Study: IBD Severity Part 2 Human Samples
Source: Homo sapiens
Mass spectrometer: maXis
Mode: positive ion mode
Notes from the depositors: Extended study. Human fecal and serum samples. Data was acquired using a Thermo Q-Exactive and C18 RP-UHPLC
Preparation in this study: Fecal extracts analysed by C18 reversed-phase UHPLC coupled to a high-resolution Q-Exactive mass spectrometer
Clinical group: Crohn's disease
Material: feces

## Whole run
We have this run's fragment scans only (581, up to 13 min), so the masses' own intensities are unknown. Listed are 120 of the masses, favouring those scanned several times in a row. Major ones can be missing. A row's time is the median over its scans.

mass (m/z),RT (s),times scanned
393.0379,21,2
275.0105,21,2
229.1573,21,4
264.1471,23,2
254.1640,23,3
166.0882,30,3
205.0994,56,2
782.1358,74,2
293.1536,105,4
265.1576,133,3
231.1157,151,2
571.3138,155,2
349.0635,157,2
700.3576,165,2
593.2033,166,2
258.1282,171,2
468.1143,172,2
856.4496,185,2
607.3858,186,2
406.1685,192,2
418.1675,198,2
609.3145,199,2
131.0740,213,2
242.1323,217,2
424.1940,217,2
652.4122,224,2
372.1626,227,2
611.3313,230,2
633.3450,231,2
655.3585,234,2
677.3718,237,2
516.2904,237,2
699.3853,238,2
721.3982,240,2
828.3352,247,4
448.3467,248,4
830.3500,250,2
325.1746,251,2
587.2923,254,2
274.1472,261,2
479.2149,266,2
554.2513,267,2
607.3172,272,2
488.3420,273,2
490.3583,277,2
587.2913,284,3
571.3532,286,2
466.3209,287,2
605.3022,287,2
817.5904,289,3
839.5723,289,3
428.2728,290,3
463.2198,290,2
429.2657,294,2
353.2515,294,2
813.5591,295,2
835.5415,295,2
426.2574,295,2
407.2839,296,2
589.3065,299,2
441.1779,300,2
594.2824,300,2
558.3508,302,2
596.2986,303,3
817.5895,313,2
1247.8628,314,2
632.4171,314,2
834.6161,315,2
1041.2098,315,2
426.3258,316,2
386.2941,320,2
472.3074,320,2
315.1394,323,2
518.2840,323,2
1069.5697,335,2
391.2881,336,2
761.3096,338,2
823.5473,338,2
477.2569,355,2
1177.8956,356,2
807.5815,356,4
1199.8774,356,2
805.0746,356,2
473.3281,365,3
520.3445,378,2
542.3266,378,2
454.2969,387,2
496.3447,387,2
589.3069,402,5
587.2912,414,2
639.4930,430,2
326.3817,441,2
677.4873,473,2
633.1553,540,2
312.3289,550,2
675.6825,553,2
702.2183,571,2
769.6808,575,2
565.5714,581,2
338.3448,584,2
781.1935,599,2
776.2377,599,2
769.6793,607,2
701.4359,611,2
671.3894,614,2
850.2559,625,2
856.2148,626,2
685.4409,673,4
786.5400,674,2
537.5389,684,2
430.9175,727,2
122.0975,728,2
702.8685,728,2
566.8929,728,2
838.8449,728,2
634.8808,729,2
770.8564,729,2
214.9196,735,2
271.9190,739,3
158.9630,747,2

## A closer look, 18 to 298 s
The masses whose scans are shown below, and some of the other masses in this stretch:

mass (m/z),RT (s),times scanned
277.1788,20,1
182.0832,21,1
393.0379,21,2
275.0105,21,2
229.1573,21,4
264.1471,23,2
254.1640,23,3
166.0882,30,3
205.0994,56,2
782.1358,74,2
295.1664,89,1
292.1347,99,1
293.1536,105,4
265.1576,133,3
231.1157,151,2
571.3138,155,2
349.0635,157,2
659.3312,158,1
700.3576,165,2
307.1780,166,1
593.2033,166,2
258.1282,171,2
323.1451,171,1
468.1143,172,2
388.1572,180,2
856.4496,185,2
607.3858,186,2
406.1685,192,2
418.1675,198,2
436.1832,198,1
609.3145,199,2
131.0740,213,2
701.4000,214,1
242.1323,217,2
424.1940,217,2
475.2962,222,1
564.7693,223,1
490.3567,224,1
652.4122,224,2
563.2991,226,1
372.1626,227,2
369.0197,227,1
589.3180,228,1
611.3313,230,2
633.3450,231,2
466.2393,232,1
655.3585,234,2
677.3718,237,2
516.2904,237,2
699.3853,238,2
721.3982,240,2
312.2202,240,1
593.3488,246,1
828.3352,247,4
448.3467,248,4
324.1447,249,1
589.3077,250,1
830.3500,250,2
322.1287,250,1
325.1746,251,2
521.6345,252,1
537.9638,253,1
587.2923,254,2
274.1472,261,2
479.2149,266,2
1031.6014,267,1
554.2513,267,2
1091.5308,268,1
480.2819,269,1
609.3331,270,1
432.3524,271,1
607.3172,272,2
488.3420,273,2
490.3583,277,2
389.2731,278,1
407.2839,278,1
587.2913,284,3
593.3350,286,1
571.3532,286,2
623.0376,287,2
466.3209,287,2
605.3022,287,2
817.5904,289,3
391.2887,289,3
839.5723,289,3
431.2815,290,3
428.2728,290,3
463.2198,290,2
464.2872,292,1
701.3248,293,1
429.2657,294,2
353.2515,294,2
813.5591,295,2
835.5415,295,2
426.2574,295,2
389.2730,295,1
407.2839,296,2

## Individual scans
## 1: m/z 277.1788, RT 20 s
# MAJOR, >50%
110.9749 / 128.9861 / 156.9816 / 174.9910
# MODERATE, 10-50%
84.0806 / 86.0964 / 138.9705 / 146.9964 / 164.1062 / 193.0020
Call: Low-mass fragments fit 86.0964 C5H12N+, 84.0806 C5H10N+. Possible markers: 86.0964 (leucine or isoleucine immonium).

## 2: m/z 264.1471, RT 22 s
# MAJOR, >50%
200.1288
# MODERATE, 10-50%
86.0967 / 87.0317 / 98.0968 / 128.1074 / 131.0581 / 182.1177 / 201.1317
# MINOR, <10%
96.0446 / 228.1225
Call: C11H22NO6+; most likely C11H21NO6 as [M+H]+. No structure assigned. Confidence 0.96.
Candidates for C11H21NO6 [M+H]+, with the chance of each: CC(C)CC(NCC(=O)C(O)C(O)CO)C(=O)O 0.19; CC(C)CC(NCC1(O)OCC(O)C1O)C(=O)O (in silico) 0.16; none of these 0.65
Annotated peaks: 86.0967: C5H12N+; 96.0446: C5H6NO+; 98.0968: C6H12N+; 128.1074: C7H14NO+; 182.1177: C10H16NO2+; 200.1288: C10H18NO3+ loss of CH2O2 + H2O

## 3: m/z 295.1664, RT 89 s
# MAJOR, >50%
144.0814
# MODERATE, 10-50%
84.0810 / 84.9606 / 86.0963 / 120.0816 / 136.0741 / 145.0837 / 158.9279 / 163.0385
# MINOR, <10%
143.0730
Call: Low-mass fragments fit 144.0814 C10H10N+, 120.0816 C8H10N+, 86.0963 C5H12N+, 84.0810 C5H10N+. Possible markers: 86.0963 (leucine or isoleucine immonium).

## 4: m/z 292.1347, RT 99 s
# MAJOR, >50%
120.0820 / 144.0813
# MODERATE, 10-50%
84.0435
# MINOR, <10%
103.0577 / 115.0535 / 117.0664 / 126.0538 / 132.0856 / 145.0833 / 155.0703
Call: Low-mass fragments fit 144.0813 C10H10N+, 117.0664 C4H9N2O2+.

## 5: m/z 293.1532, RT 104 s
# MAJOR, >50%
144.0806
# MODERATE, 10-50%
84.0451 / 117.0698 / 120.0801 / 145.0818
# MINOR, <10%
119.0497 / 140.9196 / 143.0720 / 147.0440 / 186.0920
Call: Low-mass fragments fit 144.0806 C10H10N+, 117.0698 C9H9+, 84.0451 C4H6NO+. Formula candidates: C15H21N2O4+, score 0.14.

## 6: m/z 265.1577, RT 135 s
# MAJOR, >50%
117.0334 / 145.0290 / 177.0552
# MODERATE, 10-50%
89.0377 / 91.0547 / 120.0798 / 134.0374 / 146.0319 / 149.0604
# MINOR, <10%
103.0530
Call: Best structure, with high confidence: Feruloylputrescine, COc1cc(C=CC(=O)NCCCCN)ccc1O (C14H20N2O3, [M+H]+). Confidence 0.93.
Candidates for C14H20N2O3 [M+H]+, with the chance of each: Feruloylputrescine, COc1cc(C=CC(=O)NCCCCN)ccc1O 0.93; none of these 0.07
Annotated peaks: 91.0547: C7H7+ benzyl/tropylium; 117.0334: C8H5O+; 134.0374: C8H6O2+•; 145.0290: C9H5O2+; 149.0604: C9H9O2+; 177.0552: C10H9O3+ feruloyl acylium

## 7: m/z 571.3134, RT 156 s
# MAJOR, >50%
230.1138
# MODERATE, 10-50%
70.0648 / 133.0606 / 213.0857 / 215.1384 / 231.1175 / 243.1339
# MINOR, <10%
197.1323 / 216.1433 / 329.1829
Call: C25H43N6O9+; most likely C25H42N6O9 as [M+H]+. No structure assigned. Confidence 0.98. Likely class: Polypeptides.
Candidates for C25H42N6O9 [M+H]+, with the chance of each: CCC(C)C(NC(=O)C(N)CCC(=O)O)C(=O)NC(C(=O)N1CCCC1C(=O)NC(CC(N)=O)C(=O)O)C(C)C 0.49; none of these 0.51
Annotated peaks: 70.0648: C4H8N+; 133.0606: C4H9N2O3+; 197.1323: C15H17+; 230.1138: C9H16N3O4+; 243.1339: C11H19N2O4+; 329.1829: C14H25N4O5+

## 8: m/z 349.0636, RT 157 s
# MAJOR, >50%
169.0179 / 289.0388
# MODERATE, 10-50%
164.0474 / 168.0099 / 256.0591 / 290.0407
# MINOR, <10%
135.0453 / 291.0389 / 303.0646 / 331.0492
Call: C14H13N4O5S+; most likely C14H12N4O5S as [M+H]+. No structure assigned. Confidence 0.79.
Annotated peaks: 135.0453: C8H7O2+; 164.0474: C9H8O3+•; 169.0179: C5H5N4OS+; 256.0591: C12H8N4O3+•; 289.0388: C12H9N4O3S+ loss of C2H4O2; 331.0492: C14H11N4O4S+ loss of H2O

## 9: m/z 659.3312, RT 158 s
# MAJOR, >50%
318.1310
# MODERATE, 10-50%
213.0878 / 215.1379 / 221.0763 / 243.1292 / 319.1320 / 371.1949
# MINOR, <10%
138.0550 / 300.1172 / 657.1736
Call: Low-mass fragments fit 138.0550 C7H8NO2+.

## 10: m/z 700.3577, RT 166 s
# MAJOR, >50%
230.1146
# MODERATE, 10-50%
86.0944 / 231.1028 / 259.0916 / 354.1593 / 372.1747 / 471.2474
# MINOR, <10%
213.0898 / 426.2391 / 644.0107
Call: C30H50N7O12+; most likely C30H49N7O12 as [M+H]+. No structure assigned. Confidence 0.94. Likely class: Carboxylic acids and derivatives.
Candidates for C30H49N7O12 [M+H]+, with the chance of each: CCC(C)C(NC(=O)C(CCC(=O)O)NC(=O)C(N)CCC(=O)O)C(=O)NC(C(=O)N1CCCC1C(=O)NC(CC(N)=O)C(=O)O)C(C)C 0.49; none of these 0.51
Annotated peaks: 231.1028: C14H15O3+; 259.0916: C8H13N5O5+•; 426.2391: C24H32N3O4+

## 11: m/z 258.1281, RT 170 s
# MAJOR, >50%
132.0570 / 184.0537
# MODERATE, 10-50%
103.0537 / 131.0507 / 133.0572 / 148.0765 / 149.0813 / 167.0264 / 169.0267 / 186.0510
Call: C13H21ClNO2+; most likely C13H20ClNO2 as [M+H]+. No structure assigned. Confidence 0.98.
Candidates for C13H20ClNO2 [M+H]+, with the chance of each: CC(NC(C)(C)C)C(O)c1ccc(O)c(Cl)c1 0.21; none of these 0.79
Annotated peaks: 103.0537: C8H7+; 132.0570: C6H11ClN+; 184.0537: C9H11ClNO+ loss of C4H10O

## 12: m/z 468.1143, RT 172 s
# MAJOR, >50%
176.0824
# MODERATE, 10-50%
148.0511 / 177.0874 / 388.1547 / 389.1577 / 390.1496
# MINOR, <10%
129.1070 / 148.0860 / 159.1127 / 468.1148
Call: C19H23ClN5O5S+; most likely C19H22ClN5O5S as [M+H]+. No structure assigned. Confidence 0.95. Likely class: Diazinanes.
Candidates for C19H22ClN5O5S [M+H]+, with the chance of each: O=c1n(CCCN2CCN(c3ccc(OS(=O)(=O)O)c(Cl)c3)CC2)nc2ccccn12 (in silico) 0.14; O=c1n(CCCN2CCN(c3ccc(Cl)c(OS(=O)(=O)O)c3)CC2)nc2ccccn12 (in silico) 0.08; none of these 0.78
Annotated peaks: 148.0511: C7H6N3O+; 159.1127: C7H15N2O2+; 176.0824: C9H10N3O+; 388.1547: C19H23ClN5O2+ loss of SO3; 468.1148: precursor

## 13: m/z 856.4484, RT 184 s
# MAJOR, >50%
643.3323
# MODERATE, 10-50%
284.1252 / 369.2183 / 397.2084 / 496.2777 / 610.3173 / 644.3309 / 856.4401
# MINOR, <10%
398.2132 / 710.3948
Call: C37H62N9O14+; most likely C37H61N9O14 as [M+H]+. No structure assigned. Confidence 0.81.
Candidates for C37H61N9O14 [M+H]+, with the chance of each: CCC(C)C(NC(=O)C(CCC(=O)O)NC(=O)CNC(=O)C1CCCN1C(=O)C(NC(=O)C(N)CC(N)=O)C(C)C)C(=O)NC(C(=O)NC(CCC(=O)O)C(=O)O)C(C)C (in silico) 0.07; CC(C)CC(NC(=O)C(CCC(=O)O)NC(=O)CNC(=O)C1CCCN1C(=O)C(NC(=O)C(N)CC(N)=O)C(C)C)C(=O)NC(C(=O)NC(CCC(=O)O)C(=O)O)C(C)C (in silico) 0.04; none of these 0.89
Annotated peaks: 369.2183: C22H29N2O3+; 710.3948: C29H56N7O13+; 856.4401: precursor

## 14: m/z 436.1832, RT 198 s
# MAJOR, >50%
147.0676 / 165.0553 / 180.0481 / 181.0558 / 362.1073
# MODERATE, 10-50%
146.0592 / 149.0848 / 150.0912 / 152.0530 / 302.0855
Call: Ion formula probably C22H30NO6S+. Confidence 0.68.
Annotated peaks: 147.0676: C9H9NO+•; 149.0848: C9H11NO+•; 150.0912: C9H12NO+; 152.0530: C8H10NS+; 165.0553: C9H9O3+; 180.0481: C9H10NOS+; 181.0558: C9H11NOS+•; 302.0855: C16H16NO3S+; 362.1073: C18H20NO5S+ loss of C4H10O

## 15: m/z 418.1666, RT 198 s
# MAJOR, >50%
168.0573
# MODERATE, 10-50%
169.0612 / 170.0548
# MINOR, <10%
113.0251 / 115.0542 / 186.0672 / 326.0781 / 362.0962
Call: [M+H]+ of C19H28ClNO7; probably CC(NC(C)(C)C)C(OC1OC(C(=O)O)C(O)C(O)C1O)c1cccc(Cl)c1 or a near isomer. Confidence 0.73. Likely class: Organooxygen compounds.
Annotated peaks: 115.0542: C9H7+; 168.0573: C9H11ClN+

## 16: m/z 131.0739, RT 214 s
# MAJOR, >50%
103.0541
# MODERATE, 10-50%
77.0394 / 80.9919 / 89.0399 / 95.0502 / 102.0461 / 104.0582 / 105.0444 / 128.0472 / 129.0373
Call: Low-mass fragments fit 103.0541 C8H7+, 77.0394 C6H5+.

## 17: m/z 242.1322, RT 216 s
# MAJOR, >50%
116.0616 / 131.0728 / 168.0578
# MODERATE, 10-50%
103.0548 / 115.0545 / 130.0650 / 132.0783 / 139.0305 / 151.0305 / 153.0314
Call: [M+H]+ of C13H20ClNO; best candidate, uncertain: threo-Dihydrobupropion, CC(NC(C)(C)C)C(O)c1cccc(Cl)c1.

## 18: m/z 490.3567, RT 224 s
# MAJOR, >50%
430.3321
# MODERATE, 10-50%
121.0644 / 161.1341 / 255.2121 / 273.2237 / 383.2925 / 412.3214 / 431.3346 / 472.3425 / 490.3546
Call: C29H48NO5+; most likely C29H47NO5 as [M+H]+. No structure assigned. Confidence 0.93. Likely class: Steroids and steroid derivatives.
Candidates for C29H47NO5 [M+H]+, with the chance of each: CC(=O)OC1CC(CO)CNC12OC1CC3C4CCC5CC(O)CCC5(C)C4CCC3(C)C1C2C (in silico) 0.15; CC(=O)OC1CCC2(C)C(CCC3C2CCC2(C)C3CC3OC4(NCC(CO)CC4O)C(C)C32)C1 (in silico) 0.03; none of these 0.82
Annotated peaks: 121.0644: C8H9O+; 255.2121: C19H27+; 412.3214: C27H42NO2+ loss of C2H6O3; 430.3321: C27H44NO3+ loss of C2H4O2; 472.3425: C29H46NO4+ loss of H2O; 490.3546: precursor

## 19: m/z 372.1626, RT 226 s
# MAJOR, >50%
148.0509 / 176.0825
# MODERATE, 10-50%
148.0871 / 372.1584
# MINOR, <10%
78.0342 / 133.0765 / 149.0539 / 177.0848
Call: Best structure, with high confidence: Trazodone, O=c1n(CCCN2CCN(c3cccc(Cl)c3)CC2)nc2ccccn12 (C19H22ClN5O, [M+H]+). Confidence 0.99. Likely class: Diazinanes.
Candidates for C19H22ClN5O [M+H]+, with the chance of each: Trazodone, O=c1n(CCCN2CCN(c3cccc(Cl)c3)CC2)nc2ccccn12 0.99; none of these 0.01
Annotated peaks: 78.0342: C5H4N+; 133.0765: C8H9N2+; 148.0509: C7H6N3O+; 148.0871: C8H10N3+; 176.0825: C9H10N3O+; 372.1584: precursor

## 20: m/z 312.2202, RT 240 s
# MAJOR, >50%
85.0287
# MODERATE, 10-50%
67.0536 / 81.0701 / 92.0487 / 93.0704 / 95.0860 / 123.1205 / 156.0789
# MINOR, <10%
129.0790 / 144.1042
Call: Ion formula C17H30NO4+; adduct and structure open. Confidence 0.96.
Annotated peaks: 67.0536: C5H7+; 81.0701: C6H9+; 85.0287: C4H5O2+; 93.0704: C7H9+; 95.0860: C7H11+

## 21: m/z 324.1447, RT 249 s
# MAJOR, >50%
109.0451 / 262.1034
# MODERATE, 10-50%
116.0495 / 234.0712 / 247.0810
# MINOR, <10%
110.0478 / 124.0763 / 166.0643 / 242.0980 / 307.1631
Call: Low-mass fragments fit 124.0763 C7H10NO+, 116.0495 C8H6N+.

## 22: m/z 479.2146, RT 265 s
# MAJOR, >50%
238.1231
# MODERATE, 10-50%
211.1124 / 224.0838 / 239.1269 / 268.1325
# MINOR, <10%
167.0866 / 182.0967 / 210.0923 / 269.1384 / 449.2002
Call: C28H32ClN2O3+; most likely C28H31ClN2O3 as [M+H]+. No structure assigned. Confidence 0.99. Likely class: Benzene and substituted derivatives.
Annotated peaks: 167.0866: C13H11+; 182.0967: C13H12N+; 210.0923: C14H12NO+; 211.1124: C15H15O+; 224.0838: C12H15ClNO+; 238.1231: C16H16NO+; 449.2002: C27H30ClN2O2+ loss of CH2O

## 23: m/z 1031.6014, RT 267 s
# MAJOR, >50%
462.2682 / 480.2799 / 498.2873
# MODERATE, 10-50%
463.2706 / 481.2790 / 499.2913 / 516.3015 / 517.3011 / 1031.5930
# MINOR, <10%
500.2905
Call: Ion formula C52H91N2O14S2+; adduct and structure open. Confidence 0.94. Likely class: Steroids and steroid derivatives.
Annotated peaks: 462.2682: C26H40NO4S+; 1031.5930: precursor

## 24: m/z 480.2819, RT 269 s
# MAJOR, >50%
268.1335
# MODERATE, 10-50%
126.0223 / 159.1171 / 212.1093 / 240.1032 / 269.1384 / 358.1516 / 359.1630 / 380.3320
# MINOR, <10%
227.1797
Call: Ion formula probably C26H42NO5S+. Confidence 0.52. Likely class: Steroids and steroid derivatives.
Annotated peaks: 126.0223: C2H8NO3S+; 159.1171: C12H15+; 227.1797: C17H23+

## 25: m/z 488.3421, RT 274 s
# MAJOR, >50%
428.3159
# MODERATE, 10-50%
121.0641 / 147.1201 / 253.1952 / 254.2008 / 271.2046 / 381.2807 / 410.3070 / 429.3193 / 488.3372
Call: C29H46NO5+; most likely C29H45NO5 as [M+H]+. No structure assigned. Confidence 0.91. Likely class: Steroids and steroid derivatives.
Annotated peaks: 121.0641: C8H9O+; 253.1952: C19H25+; 381.2807: C26H37O2+; 410.3070: C27H40NO2+ loss of C2H6O3; 428.3159: C27H42NO3+ loss of C2H4O2; 488.3372: precursor

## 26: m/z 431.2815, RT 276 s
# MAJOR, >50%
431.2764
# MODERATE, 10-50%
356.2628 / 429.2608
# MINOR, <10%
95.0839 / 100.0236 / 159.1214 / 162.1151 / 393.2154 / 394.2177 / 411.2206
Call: Ion formula C24H40NaO5+; adduct and structure open. This scan alone may not settle the call.

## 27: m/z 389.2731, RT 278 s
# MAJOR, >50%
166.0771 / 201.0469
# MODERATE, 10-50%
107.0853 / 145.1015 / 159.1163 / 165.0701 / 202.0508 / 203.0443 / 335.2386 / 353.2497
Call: Ion formula C24H37O4+; adduct and structure open. Confidence 0.98. Likely class: Steroids and steroid derivatives. This scan alone may not settle the call.
Candidates, with the chance of each: 3-Dehydrocholic acid, CC(CCC(=O)O)C1CCC2C3C(O)CC4CC(=O)CCC4(C)C3CC(O)C12C as [M+H-H2O]+ 0.13; 3,12-Diketocholanic acid, CC(CCC(=O)O)C1CCC2C3CCC4CC(=O)CCC4(C)C3CC(=O)C12C as [M+H]+ 0.06; CC(CCC(=O)O)C1CCC2C3C(O)CC4(O)CC(O)CCC4(C)C3CC(O)C12C as [M+H-2H2O]+ 0.04; CC(CCC(=O)O)C1CCC2C3C(O)C(O)C4CC(O)CCC4(C)C3CC(O)C12C as [M+H-2H2O]+ 0.04; 1beta-Hydroxycholic acid, CC(CCC(=O)O)C1CCC2C3C(O)CC4CC(O)CC(O)C4(C)C3CC(O)C12C as [M+H-2H2O]+ 0.03; none of these 0.70
Annotated peaks: 107.0853: C8H11+; 145.1015: C11H13+; 159.1163: C12H15+; 165.0701: C13H9+; 166.0771: C13H10+•; 335.2386: C24H31O+ loss of 3 H2O; 353.2497: C24H33O2+ loss of 2 H2O

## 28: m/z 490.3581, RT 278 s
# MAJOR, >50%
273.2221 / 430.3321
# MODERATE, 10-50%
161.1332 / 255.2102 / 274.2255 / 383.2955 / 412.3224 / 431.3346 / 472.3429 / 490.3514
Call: C29H48NO5+; most likely C29H47NO5 as [M+H]+. No structure assigned. Confidence 0.94. Likely class: Steroids and steroid derivatives.
Candidates for C29H47NO5 [M+H]+, with the chance of each: CC(=O)OC1CC(CO)CNC12OC1CC3C4CCC5CC(O)CCC5(C)C4CCC3(C)C1C2C (in silico) 0.15; CC(=O)OC1CCC2(C)C(CCC3C2CCC2(C)C3CC3OC4(NCC(CO)CC4O)C(C)C32)C1 (in silico) 0.03; none of these 0.82
Annotated peaks: 161.1332: C12H17+; 255.2102: C19H27+; 273.2221: C19H29O+; 383.2955: C26H39O2+; 412.3224: C27H42NO2+ loss of C2H6O3; 430.3321: C27H44NO3+ loss of C2H4O2; 472.3429: C29H46NO4+ loss of H2O; 490.3514: precursor

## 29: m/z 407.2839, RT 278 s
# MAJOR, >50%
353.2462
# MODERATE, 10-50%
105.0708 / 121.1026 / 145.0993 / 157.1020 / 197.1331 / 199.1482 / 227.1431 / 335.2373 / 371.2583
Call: Ion formula C24H39O5+; adduct and structure open. This scan alone may not settle the call.

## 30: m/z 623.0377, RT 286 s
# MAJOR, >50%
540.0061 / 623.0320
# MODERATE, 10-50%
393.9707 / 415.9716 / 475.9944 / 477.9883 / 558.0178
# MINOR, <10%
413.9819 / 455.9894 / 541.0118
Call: Reads as inorganic or metal-containing ion. This scan alone may not settle the call. Confidence 0.78.

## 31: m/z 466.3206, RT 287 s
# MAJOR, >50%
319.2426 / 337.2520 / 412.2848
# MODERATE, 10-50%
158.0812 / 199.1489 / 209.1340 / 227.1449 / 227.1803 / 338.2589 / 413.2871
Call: C26H43NO6, seen as [M+H]+. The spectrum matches glycocholic acid, CC(CCC(=O)NCC(=O)O)C1CCC2C3C(O)CC4CC(O)CCC4(C)C3CC(O)C12C (MSI level 2).
Annotated peaks: 158.0812: C7H12NO3+; 199.1489: C15H19+; 227.1803: C17H23+; 319.2426: C24H31+; 337.2520: C24H33O+; 412.2848: C26H38NO3+ loss of 3 H2O

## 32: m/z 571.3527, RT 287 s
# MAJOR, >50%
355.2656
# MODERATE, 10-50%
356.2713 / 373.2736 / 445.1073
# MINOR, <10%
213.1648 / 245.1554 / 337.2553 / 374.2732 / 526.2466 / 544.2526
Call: Ion formula C30H51O10+; adduct and structure open.

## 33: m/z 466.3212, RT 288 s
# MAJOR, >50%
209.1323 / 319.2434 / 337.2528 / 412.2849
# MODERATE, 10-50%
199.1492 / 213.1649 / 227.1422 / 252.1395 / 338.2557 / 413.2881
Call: [M+H]+ of C26H43NO6, probably glycocholic acid, CC(CCC(=O)NCC(=O)O)C1CCC2C3C(O)CC4CC(O)CCC4(C)C3CC(O)C12C. Confidence 0.88. Likely class: Steroids and steroid derivatives.
Candidates for C26H43NO6 [M+H]+, with the chance of each: glycocholic acid, CC(CCC(=O)NCC(=O)O)C1CCC2C3C(O)CC4CC(O)CCC4(C)C3CC(O)C12C 0.88; none of these 0.12
Annotated peaks: 199.1492: C15H19+; 209.1323: C16H17+; 213.1649: C16H21+; 252.1395: C17H18NO+; 319.2434: C24H31+; 337.2528: C24H33O+; 412.2849: C26H38NO3+ loss of 3 H2O

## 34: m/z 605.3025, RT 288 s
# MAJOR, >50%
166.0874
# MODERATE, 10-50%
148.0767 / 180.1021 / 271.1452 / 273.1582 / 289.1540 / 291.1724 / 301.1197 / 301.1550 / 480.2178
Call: C33H41N4O7+; most likely C33H40N4O7 as [M+H]+. No structure assigned. Confidence 0.81. Likely class: Tetrapyrroles and derivatives.
Annotated peaks: 148.0767: C9H10NO+; 166.0874: C9H12NO2+; 180.1021: C10H14NO2+; 271.1452: C16H19N2O2+; 291.1724: C19H21N3+•; 301.1197: C16H17N2O4+; 301.1550: C17H21N2O3+; 480.2178: C31H30NO4+

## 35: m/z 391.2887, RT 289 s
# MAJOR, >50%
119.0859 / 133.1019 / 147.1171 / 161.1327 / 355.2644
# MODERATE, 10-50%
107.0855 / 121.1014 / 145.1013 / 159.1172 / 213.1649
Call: C24H39O4+; most likely C24H38O4 as [M+H]+. No structure assigned. Confidence 0.79. Likely class: Steroids and steroid derivatives.
Candidates, with the chance of each: CC(CCC(=O)O)C1CCC2C3CC(=O)C4CC(O)CCC4(C)C3CCC12C as [M+H]+ 0.16; 3beta,7beta-Dihydroxychol-5-en-24-oic Acid, CC(CCC(=O)O)C1CCC2C3C(O)C=C4CC(O)CCC4(C)C3CCC12C as [M+H]+ 0.06; Muricholic acid, CC(CCC(=O)O)C1CCC2C3C(O)C(O)C4CC(O)CCC4(C)C3CCC12C as [M+H-H2O]+ 0.04; 12alpha-hydroxy-3-oxo-5beta-cholan-24-oate, CC(CCC(=O)O)C1CCC2C3CCC4CC(=O)CCC4(C)C3CC(O)C12C as [M+H]+ 0.04; none of these 0.70
Annotated peaks: 107.0855: C8H11+; 119.0859: C9H11+; 121.1014: C9H13+; 133.1019: C10H13+; 145.1013: C11H13+; 147.1171: C11H15+; 159.1172: C12H15+; 161.1327: C12H17+; 213.1649: C16H21+; 355.2644: C24H35O2+ loss of 2 H2O

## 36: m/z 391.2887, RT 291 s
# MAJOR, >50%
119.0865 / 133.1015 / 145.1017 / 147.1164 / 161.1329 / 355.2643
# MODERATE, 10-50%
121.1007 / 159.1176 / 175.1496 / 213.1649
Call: C24H39O4+; most likely C24H38O4 as [M+H]+. No structure assigned. Confidence 0.78. Likely class: Steroids and steroid derivatives.
Candidates, with the chance of each: CC(CCC(=O)O)C1CCC2C3CC(=O)C4CC(O)CCC4(C)C3CCC12C as [M+H]+ 0.16; 3beta,7beta-Dihydroxychol-5-en-24-oic Acid, CC(CCC(=O)O)C1CCC2C3C(O)C=C4CC(O)CCC4(C)C3CCC12C as [M+H]+ 0.06; Muricholic acid, CC(CCC(=O)O)C1CCC2C3C(O)C(O)C4CC(O)CCC4(C)C3CCC12C as [M+H-H2O]+ 0.04; 12alpha-hydroxy-3-oxo-5beta-cholan-24-oate, CC(CCC(=O)O)C1CCC2C3CCC4CC(=O)CCC4(C)C3CC(O)C12C as [M+H]+ 0.04; none of these 0.70
Annotated peaks: 119.0865: C9H11+; 121.1007: C9H13+; 133.1015: C10H13+; 145.1017: C11H13+; 147.1164: C11H15+; 159.1176: C12H15+; 161.1329: C12H17+; 213.1649: C16H21+; 355.2643: C24H35O2+ loss of 2 H2O

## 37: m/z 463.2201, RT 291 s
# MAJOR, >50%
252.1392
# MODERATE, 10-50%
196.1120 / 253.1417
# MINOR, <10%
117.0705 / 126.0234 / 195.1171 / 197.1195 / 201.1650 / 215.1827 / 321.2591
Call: Best structure, with high confidence: desmethyl loperamide, CNC(=O)C(CCN1CCC(O)(c2ccc(Cl)cc2)CC1)(c1ccccc1)c1ccccc1 (C28H31ClN2O2, [M+H]+). Confidence 0.95. Likely class: Benzene and substituted derivatives.
Candidates for C28H31ClN2O2 [M+H]+, with the chance of each: desmethyl loperamide, CNC(=O)C(CCN1CCC(O)(c2ccc(Cl)cc2)CC1)(c1ccccc1)c1ccccc1 0.95; none of these 0.05
Annotated peaks: 117.0705: C9H9+; 195.1171: C15H15+; 196.1120: C14H14N+; 201.1650: C15H21+; 252.1392: C17H18NO+

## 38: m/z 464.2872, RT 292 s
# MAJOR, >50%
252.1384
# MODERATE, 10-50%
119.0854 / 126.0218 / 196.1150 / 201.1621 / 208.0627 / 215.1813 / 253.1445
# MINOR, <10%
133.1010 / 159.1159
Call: Ion formula C26H42NO4S+; adduct and structure open. Confidence 0.93.
Annotated peaks: 119.0854: C9H11+; 126.0218: C2H8NO3S+; 133.1010: C10H13+; 196.1150: C11H18NS+; 252.1384: C17H18NO+

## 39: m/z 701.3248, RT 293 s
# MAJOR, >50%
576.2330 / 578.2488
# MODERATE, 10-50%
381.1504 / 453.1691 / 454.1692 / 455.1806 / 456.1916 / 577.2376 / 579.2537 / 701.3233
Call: C38H45N4O9+; most likely C38H44N4O9 as [M+H]+. No structure assigned. Confidence 0.82. Likely class: Tetrapyrroles and derivatives.
Candidates for C38H44N4O9 [M+H]+, with the chance of each: C=CC1=C(C)C(Cc2[nH]c(C3c4[nH]c(Cc5[nH]c(C=O)c(C)c5CCOC(=O)CC)c(C)c4C(=O)C3C(=O)OC)c(CCC(=O)O)c2C)NC1=O (in silico) 0.13; none of these 0.87
Annotated peaks: 381.1504: C26H21O3+; 454.1692: C19H26N4O9+•; 455.1806: C24H27N2O7+; 456.1916: C27H26N3O4+; 576.2330: C31H34N3O8+; 578.2488: C31H36N3O8+; 701.3233: precursor

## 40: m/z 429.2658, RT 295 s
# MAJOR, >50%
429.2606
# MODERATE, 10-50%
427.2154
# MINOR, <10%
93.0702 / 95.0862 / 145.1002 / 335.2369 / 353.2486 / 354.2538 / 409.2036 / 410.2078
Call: Ion formula C24H38NaO5+; adduct and structure open.

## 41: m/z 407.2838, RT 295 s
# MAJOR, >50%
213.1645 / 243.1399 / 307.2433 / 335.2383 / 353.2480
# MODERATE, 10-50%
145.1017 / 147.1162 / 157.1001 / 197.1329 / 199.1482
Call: Ion formula C24H39O5+; adduct and structure open. Confidence 1.00. Likely class: Steroids and steroid derivatives. May be an in-source fragment.
Annotated peaks: 145.1017: C11H13+; 147.1162: C11H15+; 197.1329: C15H17+; 199.1482: C15H19+; 213.1645: C16H21+; 307.2433: C23H31+; 335.2383: C24H31O+; 353.2480: C24H33O2+ loss of 3 H2O

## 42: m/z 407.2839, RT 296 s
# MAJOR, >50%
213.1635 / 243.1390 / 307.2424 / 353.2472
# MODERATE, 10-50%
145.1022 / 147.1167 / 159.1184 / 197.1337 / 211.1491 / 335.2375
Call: Ion formula C24H39O5+; adduct and structure open. Confidence 1.00. Likely class: Steroids and steroid derivatives. May be an in-source fragment.
Annotated peaks: 145.1022: C11H13+; 147.1167: C11H15+; 197.1337: C15H17+; 211.1491: C16H19+; 213.1635: C16H21+; 307.2424: C23H31+; 335.2375: C24H31O+; 353.2472: C24H33O2+ loss of 3 H2O

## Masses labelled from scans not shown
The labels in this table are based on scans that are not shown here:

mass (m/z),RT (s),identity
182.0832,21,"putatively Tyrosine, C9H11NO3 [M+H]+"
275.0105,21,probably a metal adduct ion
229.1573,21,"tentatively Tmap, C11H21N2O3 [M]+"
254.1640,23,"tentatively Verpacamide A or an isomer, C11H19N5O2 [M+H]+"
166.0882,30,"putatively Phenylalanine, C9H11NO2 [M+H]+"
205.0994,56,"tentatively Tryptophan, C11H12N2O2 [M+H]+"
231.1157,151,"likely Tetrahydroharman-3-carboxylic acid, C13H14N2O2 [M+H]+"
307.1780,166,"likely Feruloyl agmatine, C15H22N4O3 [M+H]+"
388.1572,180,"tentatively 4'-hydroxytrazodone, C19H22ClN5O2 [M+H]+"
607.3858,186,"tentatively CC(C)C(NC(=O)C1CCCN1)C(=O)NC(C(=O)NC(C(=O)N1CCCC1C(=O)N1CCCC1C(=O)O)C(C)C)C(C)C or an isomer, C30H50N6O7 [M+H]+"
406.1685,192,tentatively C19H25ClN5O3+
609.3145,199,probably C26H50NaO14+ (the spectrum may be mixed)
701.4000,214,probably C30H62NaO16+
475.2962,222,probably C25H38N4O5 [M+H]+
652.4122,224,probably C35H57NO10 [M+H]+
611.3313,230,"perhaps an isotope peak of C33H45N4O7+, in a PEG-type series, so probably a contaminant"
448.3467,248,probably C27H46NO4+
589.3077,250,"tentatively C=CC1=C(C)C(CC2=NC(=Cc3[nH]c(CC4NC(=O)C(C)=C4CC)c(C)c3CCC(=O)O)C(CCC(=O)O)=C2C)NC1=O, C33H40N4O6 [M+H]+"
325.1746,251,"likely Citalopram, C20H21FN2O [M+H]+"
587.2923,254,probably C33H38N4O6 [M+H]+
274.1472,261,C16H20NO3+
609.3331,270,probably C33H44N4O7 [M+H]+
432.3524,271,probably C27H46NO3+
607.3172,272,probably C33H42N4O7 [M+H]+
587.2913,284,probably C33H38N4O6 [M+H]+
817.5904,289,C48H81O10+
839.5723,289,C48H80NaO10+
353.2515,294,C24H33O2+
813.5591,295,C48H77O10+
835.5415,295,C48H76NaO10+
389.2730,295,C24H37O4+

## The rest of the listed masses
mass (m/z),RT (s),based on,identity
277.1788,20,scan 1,unknown
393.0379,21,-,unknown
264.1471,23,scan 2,probably C11H21NO6 [M+H]+
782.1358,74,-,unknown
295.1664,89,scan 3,unknown
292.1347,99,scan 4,unknown
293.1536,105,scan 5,unknown
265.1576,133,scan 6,"Feruloylputrescine, C14H20N2O3 [M+H]+"
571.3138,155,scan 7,probably C25H42N6O9 [M+H]+
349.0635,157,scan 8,probably C14H12N4O5S [M+H]+
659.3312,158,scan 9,unknown
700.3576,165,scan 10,probably C30H49N7O12 [M+H]+
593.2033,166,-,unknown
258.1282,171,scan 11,probably C13H20ClNO2 [M+H]+
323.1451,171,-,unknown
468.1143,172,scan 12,probably C19H22ClN5O5S [M+H]+
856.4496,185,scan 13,probably C37H61N9O14 [M+H]+
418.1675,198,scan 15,"likely CC(NC(C)(C)C)C(OC1OC(C(=O)O)C(O)C(O)C1O)c1cccc(Cl)c1 or an isomer, C19H28ClNO7 [M+H]+"
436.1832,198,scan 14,tentatively C22H30NO6S+
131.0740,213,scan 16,unknown
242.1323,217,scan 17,"tentatively threo-Dihydrobupropion, C13H20ClNO [M+H]+"
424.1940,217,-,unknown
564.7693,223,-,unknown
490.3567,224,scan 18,probably C29H47NO5 [M+H]+
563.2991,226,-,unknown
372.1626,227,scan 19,"Trazodone, C19H22ClN5O [M+H]+"
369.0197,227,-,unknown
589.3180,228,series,"likely an ethoxylated polymer, one of a series 44.026 Da apart in neutral mass"
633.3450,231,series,"likely an ethoxylated polymer, one of a series 44.026 Da apart in neutral mass"
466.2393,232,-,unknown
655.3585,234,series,"likely an ethoxylated polymer, one of a series 44.026 Da apart in neutral mass"
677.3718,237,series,"likely an ethoxylated polymer, one of a series 44.026 Da apart in neutral mass"
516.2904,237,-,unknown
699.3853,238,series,"likely an ethoxylated polymer, one of a series 44.026 Da apart in neutral mass"
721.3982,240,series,"likely an ethoxylated polymer, one of a series 44.026 Da apart in neutral mass"
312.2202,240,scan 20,C17H30NO4+
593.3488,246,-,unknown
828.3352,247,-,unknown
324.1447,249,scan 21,unknown
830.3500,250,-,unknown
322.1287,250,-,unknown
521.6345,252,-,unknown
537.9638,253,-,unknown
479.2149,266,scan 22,probably C28H31ClN2O3 [M+H]+
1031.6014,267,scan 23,C52H91N2O14S2+
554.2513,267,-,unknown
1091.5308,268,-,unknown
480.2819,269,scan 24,tentatively C26H42NO5S+
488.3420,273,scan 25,probably C29H45NO5 [M+H]+
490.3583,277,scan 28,probably C29H47NO5 [M+H]+
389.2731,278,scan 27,probably C24H37O4+
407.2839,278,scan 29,probably C24H39O5+
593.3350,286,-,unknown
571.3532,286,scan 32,probably C30H51O10+
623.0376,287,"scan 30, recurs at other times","probably an inorganic or metal-containing ion (perhaps background, or a peak's tail)"
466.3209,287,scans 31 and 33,"putatively glycocholic acid, C26H43NO6 [M+H]+"
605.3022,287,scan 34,probably C33H40N4O7 [M+H]+
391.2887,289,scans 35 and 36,probably C24H38O4 [M+H]+
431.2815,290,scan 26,probably C24H40NaO5+
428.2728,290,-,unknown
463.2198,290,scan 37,"desmethyl loperamide, C28H31ClN2O2 [M+H]+"
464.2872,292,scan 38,C26H42NO4S+
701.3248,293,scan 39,probably C38H44N4O9 [M+H]+
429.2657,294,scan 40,probably C24H38NaO5+
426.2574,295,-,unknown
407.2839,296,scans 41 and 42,C24H39O5+